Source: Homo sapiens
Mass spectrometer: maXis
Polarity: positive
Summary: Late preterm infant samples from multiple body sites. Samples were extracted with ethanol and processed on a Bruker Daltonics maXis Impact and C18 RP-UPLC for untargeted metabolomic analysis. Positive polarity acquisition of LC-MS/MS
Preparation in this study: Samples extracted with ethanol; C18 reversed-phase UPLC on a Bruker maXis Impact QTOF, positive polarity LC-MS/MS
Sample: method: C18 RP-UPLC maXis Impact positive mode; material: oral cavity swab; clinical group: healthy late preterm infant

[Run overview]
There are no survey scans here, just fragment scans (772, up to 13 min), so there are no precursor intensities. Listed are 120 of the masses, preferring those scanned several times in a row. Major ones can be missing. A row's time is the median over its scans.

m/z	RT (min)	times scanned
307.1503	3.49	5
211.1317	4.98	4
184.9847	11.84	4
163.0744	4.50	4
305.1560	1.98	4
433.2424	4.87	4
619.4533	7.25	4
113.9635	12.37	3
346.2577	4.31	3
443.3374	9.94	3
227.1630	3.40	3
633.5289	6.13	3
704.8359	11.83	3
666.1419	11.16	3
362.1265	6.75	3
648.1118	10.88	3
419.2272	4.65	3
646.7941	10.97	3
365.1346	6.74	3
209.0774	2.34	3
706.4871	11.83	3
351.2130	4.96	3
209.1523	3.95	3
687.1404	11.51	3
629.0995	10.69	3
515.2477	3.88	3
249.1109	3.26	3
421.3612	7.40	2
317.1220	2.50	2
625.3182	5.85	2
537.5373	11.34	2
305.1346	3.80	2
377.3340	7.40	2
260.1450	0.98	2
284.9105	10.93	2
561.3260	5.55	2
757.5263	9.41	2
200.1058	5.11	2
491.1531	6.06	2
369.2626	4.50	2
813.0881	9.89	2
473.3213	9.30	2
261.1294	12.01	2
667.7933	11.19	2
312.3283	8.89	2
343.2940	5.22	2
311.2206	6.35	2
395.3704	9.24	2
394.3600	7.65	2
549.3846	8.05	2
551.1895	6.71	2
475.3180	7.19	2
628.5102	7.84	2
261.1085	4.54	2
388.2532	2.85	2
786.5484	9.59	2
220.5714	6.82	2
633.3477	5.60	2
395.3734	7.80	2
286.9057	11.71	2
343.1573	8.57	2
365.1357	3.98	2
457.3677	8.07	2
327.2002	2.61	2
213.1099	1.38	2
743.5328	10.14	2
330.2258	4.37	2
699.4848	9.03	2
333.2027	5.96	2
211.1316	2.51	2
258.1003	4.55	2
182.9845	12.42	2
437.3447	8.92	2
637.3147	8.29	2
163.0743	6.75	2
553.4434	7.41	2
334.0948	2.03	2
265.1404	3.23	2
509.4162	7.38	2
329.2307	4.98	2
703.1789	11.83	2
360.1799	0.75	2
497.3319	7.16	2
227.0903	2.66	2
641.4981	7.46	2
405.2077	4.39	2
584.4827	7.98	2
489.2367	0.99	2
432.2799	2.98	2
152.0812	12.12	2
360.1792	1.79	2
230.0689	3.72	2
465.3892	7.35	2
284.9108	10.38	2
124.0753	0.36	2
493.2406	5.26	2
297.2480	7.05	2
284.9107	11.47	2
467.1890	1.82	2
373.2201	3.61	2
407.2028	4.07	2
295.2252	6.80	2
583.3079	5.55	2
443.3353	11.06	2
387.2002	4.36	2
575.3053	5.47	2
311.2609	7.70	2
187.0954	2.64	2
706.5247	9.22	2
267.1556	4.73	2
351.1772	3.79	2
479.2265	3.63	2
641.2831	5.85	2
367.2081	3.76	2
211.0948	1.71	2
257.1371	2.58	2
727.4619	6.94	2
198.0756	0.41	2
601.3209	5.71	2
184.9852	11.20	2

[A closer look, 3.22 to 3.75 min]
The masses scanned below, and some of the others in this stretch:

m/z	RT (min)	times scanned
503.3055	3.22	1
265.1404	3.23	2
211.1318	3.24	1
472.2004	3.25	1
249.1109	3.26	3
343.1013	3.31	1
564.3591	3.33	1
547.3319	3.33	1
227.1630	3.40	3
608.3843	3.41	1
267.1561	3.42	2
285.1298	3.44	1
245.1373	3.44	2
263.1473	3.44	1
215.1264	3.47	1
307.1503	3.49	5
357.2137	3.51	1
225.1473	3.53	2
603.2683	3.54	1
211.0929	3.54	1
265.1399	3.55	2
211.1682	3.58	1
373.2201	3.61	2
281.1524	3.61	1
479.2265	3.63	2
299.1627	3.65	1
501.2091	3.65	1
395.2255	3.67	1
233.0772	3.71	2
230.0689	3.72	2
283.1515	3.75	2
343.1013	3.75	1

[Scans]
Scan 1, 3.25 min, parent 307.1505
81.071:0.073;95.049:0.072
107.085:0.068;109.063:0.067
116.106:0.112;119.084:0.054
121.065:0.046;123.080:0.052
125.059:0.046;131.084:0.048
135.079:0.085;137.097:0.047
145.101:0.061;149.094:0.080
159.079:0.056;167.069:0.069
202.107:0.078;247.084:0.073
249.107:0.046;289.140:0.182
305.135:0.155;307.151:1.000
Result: Best ion formula, uncertain: C17H23O5+. This spectrum alone may not be enough to confirm it. Estimated probability 0.59.
Peak formulas, by exact mass: 81.071 C6H9+; 95.049 C6H7O+; 107.085 C8H11+; 109.063 C7H9O+; 119.084 C9H11+; 121.065 C8H9O+; 123.080 C8H11O+; 125.059 C7H9O2+; 131.084 C10H11+; 135.079 C9H11O+; 137.097 C9H13O+; 145.101 C11H13+; 149.094 C10H13O+; 159.079 C11H11O+; 167.069 C9H11O3+; 289.140 C17H21O4+; 307.151 C17H23O5+ precursor

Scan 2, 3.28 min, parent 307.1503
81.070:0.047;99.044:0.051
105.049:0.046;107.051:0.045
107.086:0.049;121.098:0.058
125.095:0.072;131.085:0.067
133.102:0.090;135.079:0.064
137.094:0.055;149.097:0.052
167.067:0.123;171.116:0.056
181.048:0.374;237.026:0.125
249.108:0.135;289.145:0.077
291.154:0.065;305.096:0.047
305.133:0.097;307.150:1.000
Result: Best ion formula, uncertain: C15H24NaO5+. This spectrum alone may not be enough to confirm it. Estimated probability 0.51.
Peak formulas, by exact mass: 81.070 C6H9+; 99.044 C5H7O2+; 107.086 C8H11+; 125.095 C8H13O+; 131.085 C10H11+; 133.102 C10H13+; 149.097 C10H13O+; 167.067 C7H12NaO3+; 171.116 C13H15+; 307.150 C15H24NaO5+ precursor

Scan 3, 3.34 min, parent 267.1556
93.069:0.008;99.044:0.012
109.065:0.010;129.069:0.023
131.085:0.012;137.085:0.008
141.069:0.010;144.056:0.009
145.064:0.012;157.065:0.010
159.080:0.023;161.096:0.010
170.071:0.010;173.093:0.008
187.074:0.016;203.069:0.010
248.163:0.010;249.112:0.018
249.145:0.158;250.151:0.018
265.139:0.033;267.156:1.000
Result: Likely formula C13H24O4 ([M+Na]+, ion C13H24NaO4+). Estimated probability 0.81.
Chance of each structure for C13H24O4 [M+Na]+: 0.27 Brassylic acid, O=C(O)CCCCCCCCCCCC(=O)O; 0.73 not listed
Peak formulas, by exact mass: 99.044 C5H7O2+; 109.065 C7H9O+; 129.069 C10H9+; 131.085 C10H11+; 161.096 C11H13O+; 249.145 C13H22NaO3+; 267.156 C13H24NaO4+ precursor

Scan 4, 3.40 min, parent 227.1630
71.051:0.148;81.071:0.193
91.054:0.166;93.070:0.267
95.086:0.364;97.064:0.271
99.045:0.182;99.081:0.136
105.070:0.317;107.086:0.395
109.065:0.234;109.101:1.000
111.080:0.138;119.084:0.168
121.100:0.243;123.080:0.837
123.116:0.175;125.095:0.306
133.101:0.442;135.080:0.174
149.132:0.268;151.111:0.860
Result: Likely formula C13H22O3 ([M+H]+, ion C13H23O3+). Estimated probability 0.88.
Chance of each structure for C13H22O3 [M+H]+: 0.19 6,6-dimethyl-2,5,10-undecanetrione, CC(=O)CCCC(C)(C)C(=O)CCC(C)=O; 0.81 not listed
Peak formulas, by exact mass: 81.071 C6H9+; 91.054 C7H7+; 93.070 C7H9+; 95.086 C7H11+; 97.064 C6H9O+; 99.045 C5H7O2+; 99.081 C6H11O+; 105.070 C8H9+; 107.086 C8H11+; 109.065 C7H9O+; 109.101 C8H13+; 111.080 C7H11O+; 119.084 C9H11+; 121.100 C9H13+; 123.080 C8H11O+; 123.116 C9H15+; 125.095 C8H13O+; 133.101 C10H13+; 149.132 C11H17+; 151.111 C10H15O+

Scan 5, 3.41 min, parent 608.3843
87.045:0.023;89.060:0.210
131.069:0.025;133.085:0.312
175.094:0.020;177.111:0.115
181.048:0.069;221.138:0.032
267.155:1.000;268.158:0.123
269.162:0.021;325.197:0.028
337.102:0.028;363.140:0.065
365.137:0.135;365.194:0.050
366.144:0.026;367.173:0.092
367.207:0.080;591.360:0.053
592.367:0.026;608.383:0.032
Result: Tentatively HO-PEG13-OH, OCCOCCOCCOCCOCCOCCOCCOCCOCCOCCOCCOCCOCCO (C26H54O14, [M+NH4]+). Estimated probability 0.67.
Chance of each structure for C26H54O14 [M+NH4]+: 0.67 HO-PEG13-OH, OCCOCCOCCOCCOCCOCCOCCOCCOCCOCCOCCOCCOCCO; 0.33 not listed
Peak formulas, by exact mass: 89.060 C4H9O2+; 133.085 C6H13O3+; 177.111 C8H17O4+; 181.048 C9H9O4+; 267.155 C15H23O4+; 591.360 C26H55O14+; 608.383 C26H58NO14+ precursor

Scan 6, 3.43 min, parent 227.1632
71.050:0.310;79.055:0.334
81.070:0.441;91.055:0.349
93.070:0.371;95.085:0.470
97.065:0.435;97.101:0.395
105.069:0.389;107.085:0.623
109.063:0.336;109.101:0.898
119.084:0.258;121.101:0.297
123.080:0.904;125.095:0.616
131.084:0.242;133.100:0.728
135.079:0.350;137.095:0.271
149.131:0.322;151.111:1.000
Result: Likely formula C13H22O3 ([M+H]+, ion C13H23O3+). A better scan would help confirm this. Estimated probability 0.70.
Peak formulas, by exact mass: 71.050 C4H7O+; 79.055 C6H7+; 81.070 C6H9+; 91.055 C7H7+; 93.070 C7H9+; 95.085 C7H11+; 97.065 C6H9O+; 97.101 C7H13+; 105.069 C8H9+; 107.085 C8H11+; 109.063 C7H9O+; 109.101 C8H13+; 119.084 C9H11+; 121.101 C9H13+; 123.080 C8H11O+; 125.095 C8H13O+; 131.084 C10H11+; 133.100 C10H13+; 137.095 C9H13O+; 149.131 C11H17+; 151.111 C10H15O+

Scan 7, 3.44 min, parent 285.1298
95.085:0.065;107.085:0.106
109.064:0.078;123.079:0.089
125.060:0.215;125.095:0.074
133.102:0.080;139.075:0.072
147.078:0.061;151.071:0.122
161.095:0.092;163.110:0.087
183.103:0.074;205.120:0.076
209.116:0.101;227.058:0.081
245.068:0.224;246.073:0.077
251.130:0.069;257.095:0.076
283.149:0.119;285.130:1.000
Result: The ion is C12H22NaO6+. Another ion of the same compound would help confirm this. Estimated probability 0.98.
Peak formulas, by exact mass: 95.085 C7H11+; 107.085 C8H11+; 109.064 C7H9O+; 125.060 C7H9O2+; 133.102 C10H13+; 139.075 C8H11O2+; 147.078 C8H12NaO+; 151.071 C7H12NaO2+; 161.095 C11H13O+; 183.103 C10H15O3+; 205.120 C11H18NaO2+; 285.130 C12H22NaO6+ precursor

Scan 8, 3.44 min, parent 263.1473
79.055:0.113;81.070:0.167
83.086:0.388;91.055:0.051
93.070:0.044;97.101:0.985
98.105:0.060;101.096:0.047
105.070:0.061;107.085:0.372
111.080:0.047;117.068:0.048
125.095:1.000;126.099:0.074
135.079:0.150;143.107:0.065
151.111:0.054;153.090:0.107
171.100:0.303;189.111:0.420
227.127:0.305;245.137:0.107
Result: Tentative: MG 9:1;O2 (C12H22O6, [M+H]+). Only the carbons, unsaturation and extra oxygens of the chain are known. Belongs to monoacylglycerol.
Peak formulas, by exact mass: 79.055 C6H7+; 81.070 C6H9+; 83.086 C6H11+; 91.055 C7H7+; 93.070 C7H9+; 97.101 C7H13+; 107.085 C8H11+; 111.080 C7H11O+; 117.068 C9H9+; 125.095 C8H13O+; 135.079 C9H11O+; 143.107 C8H15O2+; 153.090 C9H13O2+; 171.100 C9H15O3+; 189.111 C9H17O4+; 227.127 C12H19O4+; 245.137 C12H21O5+

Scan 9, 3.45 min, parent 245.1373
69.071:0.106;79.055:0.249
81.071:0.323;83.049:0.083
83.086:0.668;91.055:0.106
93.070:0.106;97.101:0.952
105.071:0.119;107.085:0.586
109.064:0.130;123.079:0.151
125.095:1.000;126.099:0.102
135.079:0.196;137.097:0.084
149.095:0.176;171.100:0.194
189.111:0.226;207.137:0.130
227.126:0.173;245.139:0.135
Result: Comes out with scan 8, and the two masses fit one molecule, C12H22O6, as [M+H]+ there and [M+H-H2O]+ here. That would make the ion C12H21O5+.
Peak formulas, by exact mass: 69.071 C5H9+; 79.055 C6H7+; 81.071 C6H9+; 83.049 C5H7O+; 83.086 C6H11+; 91.055 C7H7+; 93.070 C7H9+; 97.101 C7H13+; 107.085 C8H11+; 123.079 C8H11O+; 125.095 C8H13O+; 135.079 C9H11O+; 137.097 C9H13O+; 149.095 C10H13O+; 171.100 C9H15O3+; 189.111 C9H17O4+; 227.126 C12H19O4+; 245.139 C12H21O5+ precursor

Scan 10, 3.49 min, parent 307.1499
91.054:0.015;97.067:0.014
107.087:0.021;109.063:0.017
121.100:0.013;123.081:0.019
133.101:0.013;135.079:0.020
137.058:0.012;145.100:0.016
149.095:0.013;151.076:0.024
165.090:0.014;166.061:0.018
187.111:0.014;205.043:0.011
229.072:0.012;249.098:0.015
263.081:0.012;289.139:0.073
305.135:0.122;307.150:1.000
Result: Likely formula C15H24O5 ([M+Na]+, ion C15H24NaO5+). A better scan would help confirm this. Estimated probability 0.77.
Peak formulas, by exact mass: 91.054 C7H7+; 121.100 C9H13+; 123.081 C8H11O+; 133.101 C10H13+; 149.095 C10H13O+; 151.076 C9H11O2+; 165.090 C10H13O2+; 187.111 C13H15O+; 289.139 C15H22NaO4+; 307.150 C15H24NaO5+ precursor

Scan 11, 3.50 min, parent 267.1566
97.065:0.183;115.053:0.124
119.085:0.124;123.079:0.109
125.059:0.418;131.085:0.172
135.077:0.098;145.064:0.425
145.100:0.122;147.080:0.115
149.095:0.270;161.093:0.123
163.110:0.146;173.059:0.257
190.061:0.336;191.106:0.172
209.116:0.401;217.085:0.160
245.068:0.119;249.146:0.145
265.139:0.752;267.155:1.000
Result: Best ion formula, uncertain: C15H23O4+. A better scan would help confirm this. Estimated probability 0.68.
Peak formulas, by exact mass: 97.065 C6H9O+; 115.053 C9H7+; 119.085 C9H11+; 123.079 C8H11O+; 125.059 C7H9O2+; 131.085 C10H11+; 145.064 C10H9O+; 145.100 C11H13+; 147.080 C10H11O+; 149.095 C10H13O+; 161.093 C11H13O+; 163.110 C11H15O+; 191.106 C12H15O2+; 209.116 C12H17O3+; 249.146 C15H21O3+; 267.155 C15H23O4+ precursor

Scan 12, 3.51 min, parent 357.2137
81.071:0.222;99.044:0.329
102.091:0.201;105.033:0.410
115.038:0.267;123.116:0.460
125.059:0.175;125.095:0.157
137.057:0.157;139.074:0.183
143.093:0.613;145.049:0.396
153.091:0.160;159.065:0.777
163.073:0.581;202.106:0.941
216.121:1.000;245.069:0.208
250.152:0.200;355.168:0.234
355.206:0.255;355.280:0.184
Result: Reads as magnesium adduct ion (MgC17H34N2O2Cl+). Estimated probability 0.51.

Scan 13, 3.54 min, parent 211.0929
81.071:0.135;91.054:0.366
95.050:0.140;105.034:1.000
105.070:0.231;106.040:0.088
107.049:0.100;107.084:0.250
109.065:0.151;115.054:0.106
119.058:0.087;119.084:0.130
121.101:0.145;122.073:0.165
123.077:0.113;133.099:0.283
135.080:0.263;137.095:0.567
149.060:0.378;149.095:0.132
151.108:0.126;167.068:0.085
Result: Tentatively Azelaic acid, O=C(O)CCCCCCCC(=O)O (C9H16O4, [M+Na]+). Another ion of the same compound would help confirm this. Estimated probability 0.58.
Peak formulas, by exact mass: 81.071 C6H9+; 91.054 C7H7+; 95.050 C6H7O+; 105.034 C7H5O+; 105.070 C8H9+; 107.049 C7H7O+; 109.065 C7H9O+; 115.054 C9H7+; 123.077 C6H12NaO+; 135.080 C9H11O+; 137.095 C9H13O+; 149.095 C8H14NaO+

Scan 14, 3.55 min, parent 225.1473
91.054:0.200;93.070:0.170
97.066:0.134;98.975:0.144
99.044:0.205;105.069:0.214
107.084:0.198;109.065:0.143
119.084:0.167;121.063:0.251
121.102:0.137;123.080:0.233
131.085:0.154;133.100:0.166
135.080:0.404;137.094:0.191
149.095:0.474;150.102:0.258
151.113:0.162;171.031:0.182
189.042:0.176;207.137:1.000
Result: The ion is C13H21O3+. Estimated probability 1.00.
Peak formulas, by exact mass: 91.054 C7H7+; 93.070 C7H9+; 97.066 C6H9O+; 99.044 C5H7O2+; 105.069 C8H9+; 107.084 C8H11+; 109.065 C7H9O+; 119.084 C9H11+; 121.063 C8H9O+; 121.102 C9H13+; 123.080 C8H11O+; 131.085 C10H11+; 133.100 C10H13+; 135.080 C9H11O+; 137.094 C9H13O+; 149.095 C10H13O+; 207.137 C13H19O2+

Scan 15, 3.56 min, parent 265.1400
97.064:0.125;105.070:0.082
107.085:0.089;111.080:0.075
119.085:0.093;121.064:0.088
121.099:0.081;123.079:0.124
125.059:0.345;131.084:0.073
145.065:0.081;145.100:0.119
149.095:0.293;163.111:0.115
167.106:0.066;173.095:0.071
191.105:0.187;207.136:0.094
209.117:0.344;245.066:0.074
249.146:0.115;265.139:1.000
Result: Likely formula C13H22O4 ([M+Na]+, ion C13H22NaO4+). Estimated probability 0.89.
Peak formulas, by exact mass: 97.064 C6H9O+; 105.070 C8H9+; 107.085 C8H11+; 111.080 C7H11O+; 119.085 C9H11+; 121.064 C8H9O+; 125.059 C7H9O2+; 145.065 C10H9O+; 163.111 C11H15O+; 167.106 C10H15O2+; 173.095 C12H13O+; 209.117 C12H17O3+; 265.139 C13H22NaO4+ precursor

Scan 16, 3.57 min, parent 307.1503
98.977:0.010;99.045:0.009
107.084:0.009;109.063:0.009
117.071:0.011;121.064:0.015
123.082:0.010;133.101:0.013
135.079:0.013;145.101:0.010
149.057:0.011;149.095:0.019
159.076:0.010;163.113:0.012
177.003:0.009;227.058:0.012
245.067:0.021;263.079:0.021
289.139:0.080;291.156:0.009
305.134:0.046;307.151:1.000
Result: Likely formula C15H24O5 ([M+Na]+, ion C15H24NaO5+). A better scan would help confirm this. Estimated probability 0.84.
Peak formulas, by exact mass: 99.045 C5H7O2+; 117.071 C9H9+; 121.064 C8H9O+; 133.101 C10H13+; 145.101 C11H13+; 149.095 C10H13O+; 159.076 C9H12NaO+; 289.139 C15H22NaO4+; 307.151 C15H24NaO5+ precursor

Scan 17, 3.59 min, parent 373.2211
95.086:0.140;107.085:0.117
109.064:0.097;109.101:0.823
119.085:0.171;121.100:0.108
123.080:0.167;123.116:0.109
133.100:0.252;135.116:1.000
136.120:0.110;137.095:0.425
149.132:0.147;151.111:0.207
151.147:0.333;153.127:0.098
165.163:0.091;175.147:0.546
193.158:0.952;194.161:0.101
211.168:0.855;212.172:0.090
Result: Likely formula C19H32O7 ([M+H]+, ion C19H33O7+). Estimated probability 0.98. Class: Fatty Acyls.
Chance of each structure for C19H32O7 [M+H]+: 0.12 CC1=CC(=O)CC(C)(C)C1CCC(C)OC1OC(CO)C(O)C(O)C1O; 0.88 not listed
Peak formulas, by exact mass: 95.086 C7H11+; 107.085 C8H11+; 109.064 C7H9O+; 109.101 C8H13+; 119.085 C9H11+; 121.100 C9H13+; 123.080 C8H11O+; 123.116 C9H15+; 133.100 C10H13+; 135.116 C10H15+; 137.095 C9H13O+; 149.132 C11H17+; 151.111 C10H15O+; 151.147 C11H19+; 153.127 C10H17O+; 165.163 C12H21+; 175.147 C13H19+; 193.158 C13H21O+; 211.168 C13H23O2+

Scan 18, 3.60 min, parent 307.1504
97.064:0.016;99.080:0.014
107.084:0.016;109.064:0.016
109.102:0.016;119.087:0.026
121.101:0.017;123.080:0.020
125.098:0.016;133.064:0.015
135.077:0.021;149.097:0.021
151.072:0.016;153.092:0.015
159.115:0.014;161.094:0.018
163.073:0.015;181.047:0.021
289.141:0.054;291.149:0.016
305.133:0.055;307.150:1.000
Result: Likely formula C15H24O5 ([M+Na]+, ion C15H24NaO5+). A better scan would help confirm this. Estimated probability 0.82.
Peak formulas, by exact mass: 97.064 C6H9O+; 99.080 C6H11O+; 109.064 C7H9O+; 109.102 C8H13+; 121.101 C9H13+; 123.080 C8H11O+; 135.077 C7H12NaO+; 149.097 C10H13O+; 151.072 C7H12NaO2+; 153.092 C9H13O2+; 161.094 C9H14NaO+; 289.141 C15H22NaO4+; 307.150 C15H24NaO5+ precursor

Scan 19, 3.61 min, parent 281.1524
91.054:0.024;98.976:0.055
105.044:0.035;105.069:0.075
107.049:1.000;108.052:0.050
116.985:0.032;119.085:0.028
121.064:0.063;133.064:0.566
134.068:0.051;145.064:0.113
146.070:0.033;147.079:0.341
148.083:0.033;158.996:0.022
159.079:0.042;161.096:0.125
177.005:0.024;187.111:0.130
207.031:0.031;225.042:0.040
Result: The ion is C19H21O2+. Estimated probability 0.98.
Peak formulas, by exact mass: 105.069 C8H9+; 107.049 C7H7O+; 121.064 C8H9O+; 133.064 C9H9O+; 145.064 C10H9O+; 147.079 C10H11O+; 159.079 C11H11O+; 161.096 C11H13O+; 187.111 C13H15O+

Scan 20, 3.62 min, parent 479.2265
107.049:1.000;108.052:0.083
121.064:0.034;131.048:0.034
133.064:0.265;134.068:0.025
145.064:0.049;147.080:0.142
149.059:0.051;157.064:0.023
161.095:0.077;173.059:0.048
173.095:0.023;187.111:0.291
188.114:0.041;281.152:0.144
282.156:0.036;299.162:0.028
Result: [M+H]+ of C25H34O9; a weak lead is OCC1OC(OC(CCc2ccc(O)cc2)CC(O)CCc2ccc(O)cc2)C(O)C(O)C1O or something close to it. Estimated probability 0.51. Class: Diarylheptanoids.
Chance of each structure for C25H34O9 [M+H]+: 0.32 OCC1OC(OC(CCc2ccc(O)cc2)CC(O)CCc2ccc(O)cc2)C(O)C(O)C1O; 0.04 OCC1OC(OC(CCc2ccc(O)cc2)C(O)CCCc2ccc(O)cc2)C(O)C(O)C1O; 0.64 not listed
Peak formulas, by exact mass: 107.049 C7H7O+; 133.064 C9H9O+; 145.064 C10H9O+; 147.080 C10H11O+; 149.059 C9H9O2+; 161.095 C11H13O+; 173.059 C11H9O2+; 187.111 C13H15O+; 281.152 C19H21O2+

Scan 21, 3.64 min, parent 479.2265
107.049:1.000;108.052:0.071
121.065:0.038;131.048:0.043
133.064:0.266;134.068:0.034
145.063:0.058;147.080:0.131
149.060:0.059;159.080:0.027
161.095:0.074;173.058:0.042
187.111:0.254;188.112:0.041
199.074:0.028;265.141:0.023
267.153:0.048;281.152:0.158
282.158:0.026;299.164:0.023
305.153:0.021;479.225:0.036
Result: Likely formula C25H34O9 ([M+H]+, ion C25H35O9+). Estimated probability 0.99.
Chance of each structure for C25H34O9 [M+H]+: 0.23 OCC1OC(OC(CCc2ccc(O)cc2)CC(O)CCc2ccc(O)cc2)C(O)C(O)C1O; 0.77 not listed
Peak formulas, by exact mass: 107.049 C7H7O+; 131.048 C9H7O+; 133.064 C9H9O+; 145.063 C10H9O+; 147.080 C10H11O+; 149.060 C9H9O2+; 161.095 C11H13O+; 173.058 C11H9O2+; 187.111 C13H15O+; 281.152 C19H21O2+

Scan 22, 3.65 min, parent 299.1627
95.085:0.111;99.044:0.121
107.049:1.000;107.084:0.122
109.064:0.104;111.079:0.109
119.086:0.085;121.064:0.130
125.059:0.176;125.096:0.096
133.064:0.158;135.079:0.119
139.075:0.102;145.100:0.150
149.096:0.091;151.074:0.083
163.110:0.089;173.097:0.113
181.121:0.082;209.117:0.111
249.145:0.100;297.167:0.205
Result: Best ion formula, uncertain: C19H23O3+. Estimated probability 0.75.
Peak formulas, by exact mass: 95.085 C7H11+; 99.044 C5H7O2+; 107.049 C7H7O+; 107.084 C8H11+; 109.064 C7H9O+; 111.079 C7H11O+; 119.086 C9H11+; 121.064 C8H9O+; 125.059 C7H9O2+; 125.096 C8H13O+; 133.064 C9H9O+; 135.079 C9H11O+; 139.075 C8H11O2+; 145.100 C11H13+; 149.096 C10H13O+; 151.074 C9H11O2+; 163.110 C11H15O+; 173.097 C12H13O+; 181.121 C11H17O2+; 209.117 C12H17O3+; 249.145 C15H21O3+

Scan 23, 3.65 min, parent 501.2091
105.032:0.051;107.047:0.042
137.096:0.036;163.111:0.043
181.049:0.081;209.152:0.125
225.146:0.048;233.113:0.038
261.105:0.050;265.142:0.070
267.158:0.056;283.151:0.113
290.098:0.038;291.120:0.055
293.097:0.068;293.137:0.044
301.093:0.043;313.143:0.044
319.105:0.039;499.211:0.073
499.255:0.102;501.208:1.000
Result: Appears at about the same time as scan 20, and the two masses fit one molecule, C25H34O9, as [M+H]+ there and [M+Na]+ here. The ion is then C25H34NaO9+.
Chance of each structure for C25H34O9 [M+Na]+: 0.37 OCC1OC(OC(CCc2ccc(O)cc2)CC(O)CCc2ccc(O)cc2)C(O)C(O)C1O; 0.63 not listed
Peak formulas, by exact mass: 107.047 C5H8NaO+; 137.096 C9H13O+; 163.111 C11H15O+; 181.049 C9H9O4+; 233.113 C12H18NaO3+; 261.105 C13H18NaO4+; 293.097 C13H18NaO6+; 301.093 C13H17O8+; 501.208 C25H34NaO9+ precursor

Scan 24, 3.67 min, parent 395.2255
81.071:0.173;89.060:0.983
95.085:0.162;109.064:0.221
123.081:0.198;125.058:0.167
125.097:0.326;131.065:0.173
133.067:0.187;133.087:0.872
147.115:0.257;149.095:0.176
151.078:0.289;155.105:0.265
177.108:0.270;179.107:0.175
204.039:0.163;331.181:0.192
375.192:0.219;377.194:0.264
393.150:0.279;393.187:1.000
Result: Fragments with one fitting formula: 125.097 C8H13O+, 89.060 C4H9O2+. Possible markers: 89.060 (polyethylene glycol unit).

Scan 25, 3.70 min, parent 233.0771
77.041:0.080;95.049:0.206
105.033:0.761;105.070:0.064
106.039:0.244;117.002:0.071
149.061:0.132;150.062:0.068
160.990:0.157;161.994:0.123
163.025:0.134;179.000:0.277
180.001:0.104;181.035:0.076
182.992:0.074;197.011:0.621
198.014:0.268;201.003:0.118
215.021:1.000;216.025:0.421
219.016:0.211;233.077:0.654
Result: The ion is C11H14NaO4+. Another ion of the same compound would help confirm this. Some main peaks are unassigned, so the spectrum may be mixed.

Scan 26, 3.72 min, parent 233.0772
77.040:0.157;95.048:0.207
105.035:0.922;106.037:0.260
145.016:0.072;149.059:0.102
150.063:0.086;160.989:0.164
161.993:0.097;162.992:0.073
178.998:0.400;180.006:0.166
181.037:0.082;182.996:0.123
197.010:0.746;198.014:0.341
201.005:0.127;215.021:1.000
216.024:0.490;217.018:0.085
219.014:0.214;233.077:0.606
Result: The ion is C11H14NaO4+. Another ion of the same compound would help confirm this. Some main peaks are unassigned, so the spectrum may be mixed.

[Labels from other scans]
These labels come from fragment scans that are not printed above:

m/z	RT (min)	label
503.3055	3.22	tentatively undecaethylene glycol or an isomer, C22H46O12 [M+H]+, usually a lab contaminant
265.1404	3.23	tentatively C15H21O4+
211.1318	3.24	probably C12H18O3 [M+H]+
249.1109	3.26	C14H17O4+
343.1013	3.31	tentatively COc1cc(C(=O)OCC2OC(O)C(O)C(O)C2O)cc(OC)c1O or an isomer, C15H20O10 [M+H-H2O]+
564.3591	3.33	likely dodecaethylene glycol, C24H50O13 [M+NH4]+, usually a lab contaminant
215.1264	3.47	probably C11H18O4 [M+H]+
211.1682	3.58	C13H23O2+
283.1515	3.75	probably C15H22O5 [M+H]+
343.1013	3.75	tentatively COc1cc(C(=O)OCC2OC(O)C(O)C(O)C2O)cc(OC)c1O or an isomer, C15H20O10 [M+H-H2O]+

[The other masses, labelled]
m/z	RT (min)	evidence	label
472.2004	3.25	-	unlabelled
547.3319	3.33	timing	probably [M+H]+ of the molecule that gives 564.3591 (likely dodecaethylene glycol), usually a lab contaminant
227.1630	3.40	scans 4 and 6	probably C13H22O3 [M+H]+
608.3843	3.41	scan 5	tentatively HO-PEG13-OH, C26H54O14 [M+NH4]+, usually a lab contaminant
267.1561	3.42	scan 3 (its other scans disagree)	probably C13H24O4 [M+Na]+
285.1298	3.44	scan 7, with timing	probably [M+Na]+ of the molecule that gives 263.1473 (tentatively MG 9:1;O2 or an isomer)
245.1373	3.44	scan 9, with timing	probably [M+H-H2O]+ of the molecule that gives 263.1473 (tentatively MG 9:1;O2 or an isomer)
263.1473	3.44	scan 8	tentatively MG 9:1;O2 or an isomer, C12H22O6 [M+H]+
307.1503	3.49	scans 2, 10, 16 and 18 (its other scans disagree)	probably C15H24O5 [M+Na]+
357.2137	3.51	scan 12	probably a magnesium adduct ion
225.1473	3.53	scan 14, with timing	probably [M+H-H2O]+ of the molecule that gives 265.1399 (C13H22O4)
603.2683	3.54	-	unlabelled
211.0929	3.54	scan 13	tentatively Azelaic acid, C9H16O4 [M+Na]+
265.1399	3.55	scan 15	probably C13H22O4 [M+Na]+
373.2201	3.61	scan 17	probably C19H32O7 [M+H]+
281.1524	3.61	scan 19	C19H21O2+
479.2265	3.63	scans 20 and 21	tentatively OCC1OC(OC(CCc2ccc(O)cc2)CC(O)CCc2ccc(O)cc2)C(O)C(O)C1O or an isomer, C25H34O9 [M+H]+
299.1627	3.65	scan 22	tentatively C19H23O3+
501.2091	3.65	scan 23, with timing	probably [M+Na]+ of the molecule that gives 479.2265 (C25H34O9)
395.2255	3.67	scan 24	unlabelled
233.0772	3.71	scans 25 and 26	probably C11H14NaO4+ (the spectrum may be mixed)
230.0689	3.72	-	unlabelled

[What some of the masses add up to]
- At 3.33 min, 2 masses probably come from one molecule, likely dodecaethylene glycol (C24H50O13), usually a lab contaminant: 564.3591 [M+NH4]+ and 547.3319 [M+H]+.
- At 3.44 min, 3 masses probably come from one molecule, tentatively MG 9:1;O2 or an isomer (C12H22O6): 263.1473 [M+H]+, 285.1298 [M+Na]+ and 245.1373 [M+H-H2O]+.
- At 3.55 min, 2 masses probably come from one molecule, C13H22O4: 265.1399 [M+Na]+ and 225.1473 [M+H-H2O]+.
- At 3.63 min, 2 masses probably come from one molecule, tentatively OCC1OC(OC(CCc2ccc(O)cc2)CC(O)CCc2ccc(O)cc2)C(O)C(O)C1O or an isomer (C25H34O9): 479.2265 [M+H]+ and 501.2091 [M+Na]+.